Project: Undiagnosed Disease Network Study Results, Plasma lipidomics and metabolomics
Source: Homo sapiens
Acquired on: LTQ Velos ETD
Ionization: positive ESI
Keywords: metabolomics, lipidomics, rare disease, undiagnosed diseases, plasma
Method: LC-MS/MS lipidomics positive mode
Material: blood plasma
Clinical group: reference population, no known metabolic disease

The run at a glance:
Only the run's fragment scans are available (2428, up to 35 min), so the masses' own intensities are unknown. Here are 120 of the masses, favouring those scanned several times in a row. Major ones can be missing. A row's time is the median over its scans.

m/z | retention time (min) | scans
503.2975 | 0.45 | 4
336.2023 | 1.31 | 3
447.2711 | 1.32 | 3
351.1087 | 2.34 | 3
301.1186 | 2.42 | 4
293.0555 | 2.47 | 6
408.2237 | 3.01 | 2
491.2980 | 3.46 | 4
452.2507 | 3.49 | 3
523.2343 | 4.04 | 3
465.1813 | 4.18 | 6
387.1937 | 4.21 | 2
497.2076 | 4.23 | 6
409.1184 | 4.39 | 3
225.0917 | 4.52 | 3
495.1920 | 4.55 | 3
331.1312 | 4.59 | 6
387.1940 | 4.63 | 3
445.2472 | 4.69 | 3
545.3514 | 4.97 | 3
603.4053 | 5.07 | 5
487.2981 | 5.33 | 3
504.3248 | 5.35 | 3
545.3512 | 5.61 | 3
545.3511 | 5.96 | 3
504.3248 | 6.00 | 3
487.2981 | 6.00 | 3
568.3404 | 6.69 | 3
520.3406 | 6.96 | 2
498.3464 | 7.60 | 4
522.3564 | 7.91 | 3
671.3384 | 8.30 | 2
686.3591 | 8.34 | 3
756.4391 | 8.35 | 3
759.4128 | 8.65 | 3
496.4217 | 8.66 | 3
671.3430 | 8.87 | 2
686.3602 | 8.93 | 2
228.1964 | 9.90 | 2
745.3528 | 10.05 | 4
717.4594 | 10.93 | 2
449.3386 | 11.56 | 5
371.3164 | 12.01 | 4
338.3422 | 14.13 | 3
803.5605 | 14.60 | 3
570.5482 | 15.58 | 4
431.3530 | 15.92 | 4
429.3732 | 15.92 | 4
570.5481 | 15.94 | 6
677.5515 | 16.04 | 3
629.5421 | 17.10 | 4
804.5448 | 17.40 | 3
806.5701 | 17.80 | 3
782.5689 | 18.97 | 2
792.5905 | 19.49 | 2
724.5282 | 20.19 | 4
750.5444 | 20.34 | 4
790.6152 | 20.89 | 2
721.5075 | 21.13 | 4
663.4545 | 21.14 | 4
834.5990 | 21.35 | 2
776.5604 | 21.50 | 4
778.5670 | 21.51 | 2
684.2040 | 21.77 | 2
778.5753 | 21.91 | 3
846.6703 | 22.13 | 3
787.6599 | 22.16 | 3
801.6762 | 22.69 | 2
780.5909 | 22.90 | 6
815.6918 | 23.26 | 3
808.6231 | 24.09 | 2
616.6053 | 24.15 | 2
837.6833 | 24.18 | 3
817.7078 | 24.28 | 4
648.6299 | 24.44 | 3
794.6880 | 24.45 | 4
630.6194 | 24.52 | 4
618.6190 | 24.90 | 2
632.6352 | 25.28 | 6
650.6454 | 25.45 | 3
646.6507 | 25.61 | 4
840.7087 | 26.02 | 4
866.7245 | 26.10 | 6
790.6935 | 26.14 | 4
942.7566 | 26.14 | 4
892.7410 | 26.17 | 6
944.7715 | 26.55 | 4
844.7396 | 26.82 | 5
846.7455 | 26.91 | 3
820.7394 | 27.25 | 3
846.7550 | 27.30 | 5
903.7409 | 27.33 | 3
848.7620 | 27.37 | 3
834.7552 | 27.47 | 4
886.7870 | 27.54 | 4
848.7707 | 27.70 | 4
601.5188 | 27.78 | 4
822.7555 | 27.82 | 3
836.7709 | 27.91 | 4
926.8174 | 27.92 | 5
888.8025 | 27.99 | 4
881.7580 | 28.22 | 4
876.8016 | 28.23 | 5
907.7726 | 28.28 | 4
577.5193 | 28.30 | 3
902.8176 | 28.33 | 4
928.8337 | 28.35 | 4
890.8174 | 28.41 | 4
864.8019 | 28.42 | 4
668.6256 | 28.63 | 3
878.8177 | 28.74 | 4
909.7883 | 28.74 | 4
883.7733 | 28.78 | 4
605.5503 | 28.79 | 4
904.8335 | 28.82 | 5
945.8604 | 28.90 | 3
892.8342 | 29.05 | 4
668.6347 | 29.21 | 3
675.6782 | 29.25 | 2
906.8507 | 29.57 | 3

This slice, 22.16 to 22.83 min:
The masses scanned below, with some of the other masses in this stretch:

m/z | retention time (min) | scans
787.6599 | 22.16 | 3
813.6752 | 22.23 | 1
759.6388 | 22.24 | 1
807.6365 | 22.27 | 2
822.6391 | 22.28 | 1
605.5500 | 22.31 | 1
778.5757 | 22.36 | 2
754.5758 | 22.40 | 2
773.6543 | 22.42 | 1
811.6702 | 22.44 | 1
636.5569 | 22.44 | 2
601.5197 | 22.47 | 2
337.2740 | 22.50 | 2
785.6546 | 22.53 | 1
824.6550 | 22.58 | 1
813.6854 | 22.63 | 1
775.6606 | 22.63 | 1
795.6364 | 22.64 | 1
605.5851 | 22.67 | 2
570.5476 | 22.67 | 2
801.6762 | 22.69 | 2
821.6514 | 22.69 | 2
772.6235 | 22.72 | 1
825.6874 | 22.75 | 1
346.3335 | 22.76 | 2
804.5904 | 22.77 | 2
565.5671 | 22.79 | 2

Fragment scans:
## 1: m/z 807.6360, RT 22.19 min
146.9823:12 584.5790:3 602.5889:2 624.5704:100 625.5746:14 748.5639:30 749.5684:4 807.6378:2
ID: Tentatively the lipid SM 40:2;O2 (C45H89N2O6P, [M+Na]+).
Peaks: 146.9823 C2H5NaO4P+; 748.5639 C42H80NNaO6P+; 807.6378 C45H89N2NaO6P+ precursor

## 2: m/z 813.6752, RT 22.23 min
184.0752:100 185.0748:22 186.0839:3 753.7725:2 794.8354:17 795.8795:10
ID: Tentatively the lipid SM 42:3;O2 (C47H91N2O6P, [M+H]+). The selected precursor is its M+2 isotope peak.

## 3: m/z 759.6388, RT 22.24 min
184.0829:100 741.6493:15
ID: Tentative composition C43H88N2O6P+. A better scan would help confirm this.

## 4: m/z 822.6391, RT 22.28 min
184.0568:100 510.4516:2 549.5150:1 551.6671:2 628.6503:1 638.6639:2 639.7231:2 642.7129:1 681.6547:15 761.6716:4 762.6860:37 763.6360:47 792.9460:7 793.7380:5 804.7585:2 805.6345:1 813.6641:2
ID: Tentative composition C48H89NO7P+. A better scan would help confirm this.

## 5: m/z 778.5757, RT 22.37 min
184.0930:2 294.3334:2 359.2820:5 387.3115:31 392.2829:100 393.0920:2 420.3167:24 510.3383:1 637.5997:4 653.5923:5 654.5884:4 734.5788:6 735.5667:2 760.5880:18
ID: Tentative composition C45H81NO7P+.

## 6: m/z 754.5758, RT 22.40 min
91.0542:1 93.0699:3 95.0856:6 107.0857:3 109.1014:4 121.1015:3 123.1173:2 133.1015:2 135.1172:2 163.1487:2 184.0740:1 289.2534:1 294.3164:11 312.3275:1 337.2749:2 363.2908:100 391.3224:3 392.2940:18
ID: Ion formula C43H81NO7P+; adduct and structure open. Class: Glycerophospholipids.
Peaks: 95.0856 C7H11+; 109.1014 C8H13+; 294.3164 C20H40N+; 363.2908 C23H39O3+; 392.2940 C20H43NO4P+

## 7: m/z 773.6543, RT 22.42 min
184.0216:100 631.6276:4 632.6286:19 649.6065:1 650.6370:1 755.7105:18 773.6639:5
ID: Tentative composition C44H90N2O6P+. A better scan would help confirm this. Much of the strong signal is not assigned to this ion.

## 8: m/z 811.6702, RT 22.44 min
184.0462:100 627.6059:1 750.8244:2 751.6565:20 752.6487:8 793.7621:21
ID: Tentative composition C47H92N2O6P+. A better scan would help confirm this.

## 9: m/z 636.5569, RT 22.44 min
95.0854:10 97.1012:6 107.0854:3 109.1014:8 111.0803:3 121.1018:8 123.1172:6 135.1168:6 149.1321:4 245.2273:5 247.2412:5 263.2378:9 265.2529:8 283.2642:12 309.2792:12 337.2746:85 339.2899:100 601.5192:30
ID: Level 3: DG 18:1_18:2 | C39H70O5 | [M+NH4]+.
Peaks: 95.0854 C7H11+; 97.1012 C7H13+; 109.1014 C8H13+; 121.1018 C9H13+; 123.1172 C9H15+; 135.1168 C10H15+; 149.1321 C11H17+; 245.2273 C18H29+; 263.2378 C18H31O+; 265.2529 C18H33O+; 283.2642 C18H35O2+; 309.2792 C20H37O2+; 337.2746 C21H37O3+; 339.2899 C21H39O3+; 601.5192 C39H69O4+

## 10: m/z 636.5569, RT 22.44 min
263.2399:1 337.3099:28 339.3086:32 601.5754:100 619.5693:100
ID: Tentative composition C39H74NO5+. Much of the strong signal is not assigned to this ion.

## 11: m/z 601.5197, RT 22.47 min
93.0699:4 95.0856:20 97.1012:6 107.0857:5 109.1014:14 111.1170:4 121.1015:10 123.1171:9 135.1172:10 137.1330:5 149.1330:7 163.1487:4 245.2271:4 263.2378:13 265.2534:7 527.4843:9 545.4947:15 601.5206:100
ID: Comes out with scan 9, and together they fit one molecule, C39H70O5, as [M+NH4]+ there and [M+H-H2O]+ here. So this ion is probably C39H69O4+.
Peaks: 93.0699 C7H9+; 95.0856 C7H11+; 97.1012 C7H13+; 107.0857 C8H11+; 109.1014 C8H13+; 111.1170 C8H15+; 121.1015 C9H13+; 123.1171 C9H15+; 135.1172 C10H15+; 137.1330 C10H17+; 149.1330 C11H17+; 163.1487 C12H19+; 245.2271 C18H29+; 263.2378 C18H31O+; 265.2534 C18H33O+; 527.4843 C36H63O2+; 545.4947 C36H65O3+; 601.5206 C39H69O4+ precursor

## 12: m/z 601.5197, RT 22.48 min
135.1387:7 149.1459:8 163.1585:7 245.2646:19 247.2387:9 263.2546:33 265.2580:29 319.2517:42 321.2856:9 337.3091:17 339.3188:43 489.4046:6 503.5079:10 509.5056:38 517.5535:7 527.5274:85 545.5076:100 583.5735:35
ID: Appears at about the same time as scan 9, and together they fit one molecule, C39H70O5, as [M+NH4]+ there and [M+H-H2O]+ here. That would make the ion C39H69O4+.

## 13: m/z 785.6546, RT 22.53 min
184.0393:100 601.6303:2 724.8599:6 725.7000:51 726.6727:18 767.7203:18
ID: Ion C45H90N2O6P+, likely [M+H]+ of C45H89N2O6P; structure open.
Peaks: 184.0393 C11H6NO2+

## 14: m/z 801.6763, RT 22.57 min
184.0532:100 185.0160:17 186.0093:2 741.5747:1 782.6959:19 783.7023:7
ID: Tentatively the lipid SM 41:2;O2 (C46H91N2O6P, [M+H]+). The selected precursor is its M+2 isotope peak.

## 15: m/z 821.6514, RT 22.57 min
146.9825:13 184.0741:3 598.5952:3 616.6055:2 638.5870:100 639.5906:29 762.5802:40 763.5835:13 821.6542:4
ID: Ion C46H91N2NaO6P+, likely [M+Na]+ of C46H91N2O6P; structure open. Class: Sphingolipids.
Peaks: 146.9825 C2H5NaO4P+; 762.5802 C43H82NNaO6P+; 821.6542 C46H91N2NaO6P+ precursor

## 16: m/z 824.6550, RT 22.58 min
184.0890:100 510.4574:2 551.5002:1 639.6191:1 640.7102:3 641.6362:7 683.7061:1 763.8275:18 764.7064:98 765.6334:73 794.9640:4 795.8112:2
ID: Tentative composition C48H91NO7P+. A better scan would help confirm this.

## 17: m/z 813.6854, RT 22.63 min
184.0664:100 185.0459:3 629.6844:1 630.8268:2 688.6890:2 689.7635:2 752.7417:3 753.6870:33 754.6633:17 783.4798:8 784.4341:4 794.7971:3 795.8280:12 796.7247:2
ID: Tentative composition C47H94N2O6P+. A better scan would help confirm this.

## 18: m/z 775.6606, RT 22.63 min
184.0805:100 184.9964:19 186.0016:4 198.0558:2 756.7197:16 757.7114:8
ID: Tentative composition C44H90N2O6P+. The selected precursor is its M+2 isotope peak.

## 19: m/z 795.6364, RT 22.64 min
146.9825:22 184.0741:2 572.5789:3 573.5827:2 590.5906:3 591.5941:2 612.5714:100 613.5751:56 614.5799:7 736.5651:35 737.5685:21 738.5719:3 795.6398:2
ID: Ion C44H89N2NaO6P+, likely [M+Na]+ of C44H89N2O6P; structure open. Class: Sphingolipids.
Peaks: 146.9825 C2H5NaO4P+; 736.5651 C41H80NNaO6P+; 795.6398 C44H89N2NaO6P+ precursor

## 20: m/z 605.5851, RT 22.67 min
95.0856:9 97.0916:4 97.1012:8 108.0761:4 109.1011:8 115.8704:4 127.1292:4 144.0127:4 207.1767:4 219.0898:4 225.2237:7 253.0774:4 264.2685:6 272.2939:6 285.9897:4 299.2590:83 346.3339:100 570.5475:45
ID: Mass differences fit H2O + NH3 to 570.5475. Fragments with one fitting formula: 109.1011 C8H13+, 97.1012 C7H13+, 95.0856 C7H11+.

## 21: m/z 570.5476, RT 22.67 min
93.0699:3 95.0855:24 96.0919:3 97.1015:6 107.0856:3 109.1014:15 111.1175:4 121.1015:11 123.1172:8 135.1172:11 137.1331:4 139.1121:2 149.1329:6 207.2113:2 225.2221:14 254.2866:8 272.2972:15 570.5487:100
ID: Tentative composition C35H72NO4+. A better scan would help confirm this.
Peaks: 93.0699 C7H9+; 95.0855 C7H11+; 97.1015 C7H13+; 107.0856 C8H11+; 109.1014 C8H13+; 111.1175 C8H15+; 121.1015 C9H13+; 123.1172 C9H15+; 135.1172 C10H15+; 137.1331 C10H17+; 139.1121 C9H15O+; 149.1329 C11H17+; 207.2113 C15H27+; 225.2221 C15H29O+; 570.5487 C35H72NO4+ precursor

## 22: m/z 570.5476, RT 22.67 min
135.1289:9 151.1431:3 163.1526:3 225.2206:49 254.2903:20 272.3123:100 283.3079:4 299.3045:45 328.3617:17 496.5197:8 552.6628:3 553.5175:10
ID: Tentative composition C35H72NO4+. A better scan would help confirm this.

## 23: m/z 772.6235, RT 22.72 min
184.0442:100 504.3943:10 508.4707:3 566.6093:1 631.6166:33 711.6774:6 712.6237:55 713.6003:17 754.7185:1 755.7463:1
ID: Tentative composition C44H87NO7P+. A better scan would help confirm this.
Peaks: 631.6166 C39H84O3P+

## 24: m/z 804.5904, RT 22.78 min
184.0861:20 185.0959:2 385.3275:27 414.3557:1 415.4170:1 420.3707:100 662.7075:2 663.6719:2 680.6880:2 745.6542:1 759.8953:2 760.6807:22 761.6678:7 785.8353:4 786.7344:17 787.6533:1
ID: Ion formula C47H83NO7P+; adduct and structure open. A better scan would help confirm this.

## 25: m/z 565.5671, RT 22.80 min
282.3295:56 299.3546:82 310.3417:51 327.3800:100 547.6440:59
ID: Ion formula C36H73N2O2+; adduct and structure open. A better scan would help confirm this. Much of the strong signal is not assigned to this ion.

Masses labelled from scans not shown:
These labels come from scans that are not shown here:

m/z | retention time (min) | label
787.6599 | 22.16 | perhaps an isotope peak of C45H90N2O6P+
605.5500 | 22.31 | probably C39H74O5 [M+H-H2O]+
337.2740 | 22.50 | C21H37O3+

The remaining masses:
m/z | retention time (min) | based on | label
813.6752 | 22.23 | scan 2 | perhaps an isotope peak of C47H92N2O6P+
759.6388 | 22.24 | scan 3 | tentatively C43H88N2O6P+
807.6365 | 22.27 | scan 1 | tentatively SM 40:2;O2, C45H89N2O6P [M+Na]+
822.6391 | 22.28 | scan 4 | tentatively C48H89NO7P+
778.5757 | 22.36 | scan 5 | tentatively C45H81NO7P+
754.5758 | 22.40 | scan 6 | C43H81NO7P+
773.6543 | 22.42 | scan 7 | tentatively C44H90N2O6P+ (the spectrum may be mixed)
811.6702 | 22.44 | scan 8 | tentatively C47H92N2O6P+
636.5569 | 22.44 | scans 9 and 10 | DG 18:1_18:2, C39H70O5 [M+NH4]+
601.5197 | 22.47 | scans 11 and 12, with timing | probably [M+H-H2O]+ of the molecule that gives 636.5569 (DG 18:1_18:2)
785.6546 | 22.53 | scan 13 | probably C45H89N2O6P [M+H]+
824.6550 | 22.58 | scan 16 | tentatively C48H91NO7P+
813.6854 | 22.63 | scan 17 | tentatively C47H94N2O6P+
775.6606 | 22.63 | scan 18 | perhaps an isotope peak of C44H90N2O6P+
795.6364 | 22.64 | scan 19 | probably C44H89N2O6P [M+Na]+
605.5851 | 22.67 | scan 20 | unlabelled
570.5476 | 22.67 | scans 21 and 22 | tentatively C35H72NO4+
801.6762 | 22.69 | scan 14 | perhaps an isotope peak of C46H92N2O6P+
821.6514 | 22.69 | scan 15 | probably C46H91N2O6P [M+Na]+
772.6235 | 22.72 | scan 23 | tentatively C44H87NO7P+
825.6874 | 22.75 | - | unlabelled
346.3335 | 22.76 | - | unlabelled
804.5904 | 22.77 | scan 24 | probably C47H83NO7P+
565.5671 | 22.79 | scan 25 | probably C36H73N2O2+ (the spectrum may be mixed)

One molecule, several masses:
- At 22.44 min, 2 masses probably come from one molecule, DG 18:1_18:2 (C39H70O5): 636.5569 [M+NH4]+ and 601.5197 [M+H-H2O]+.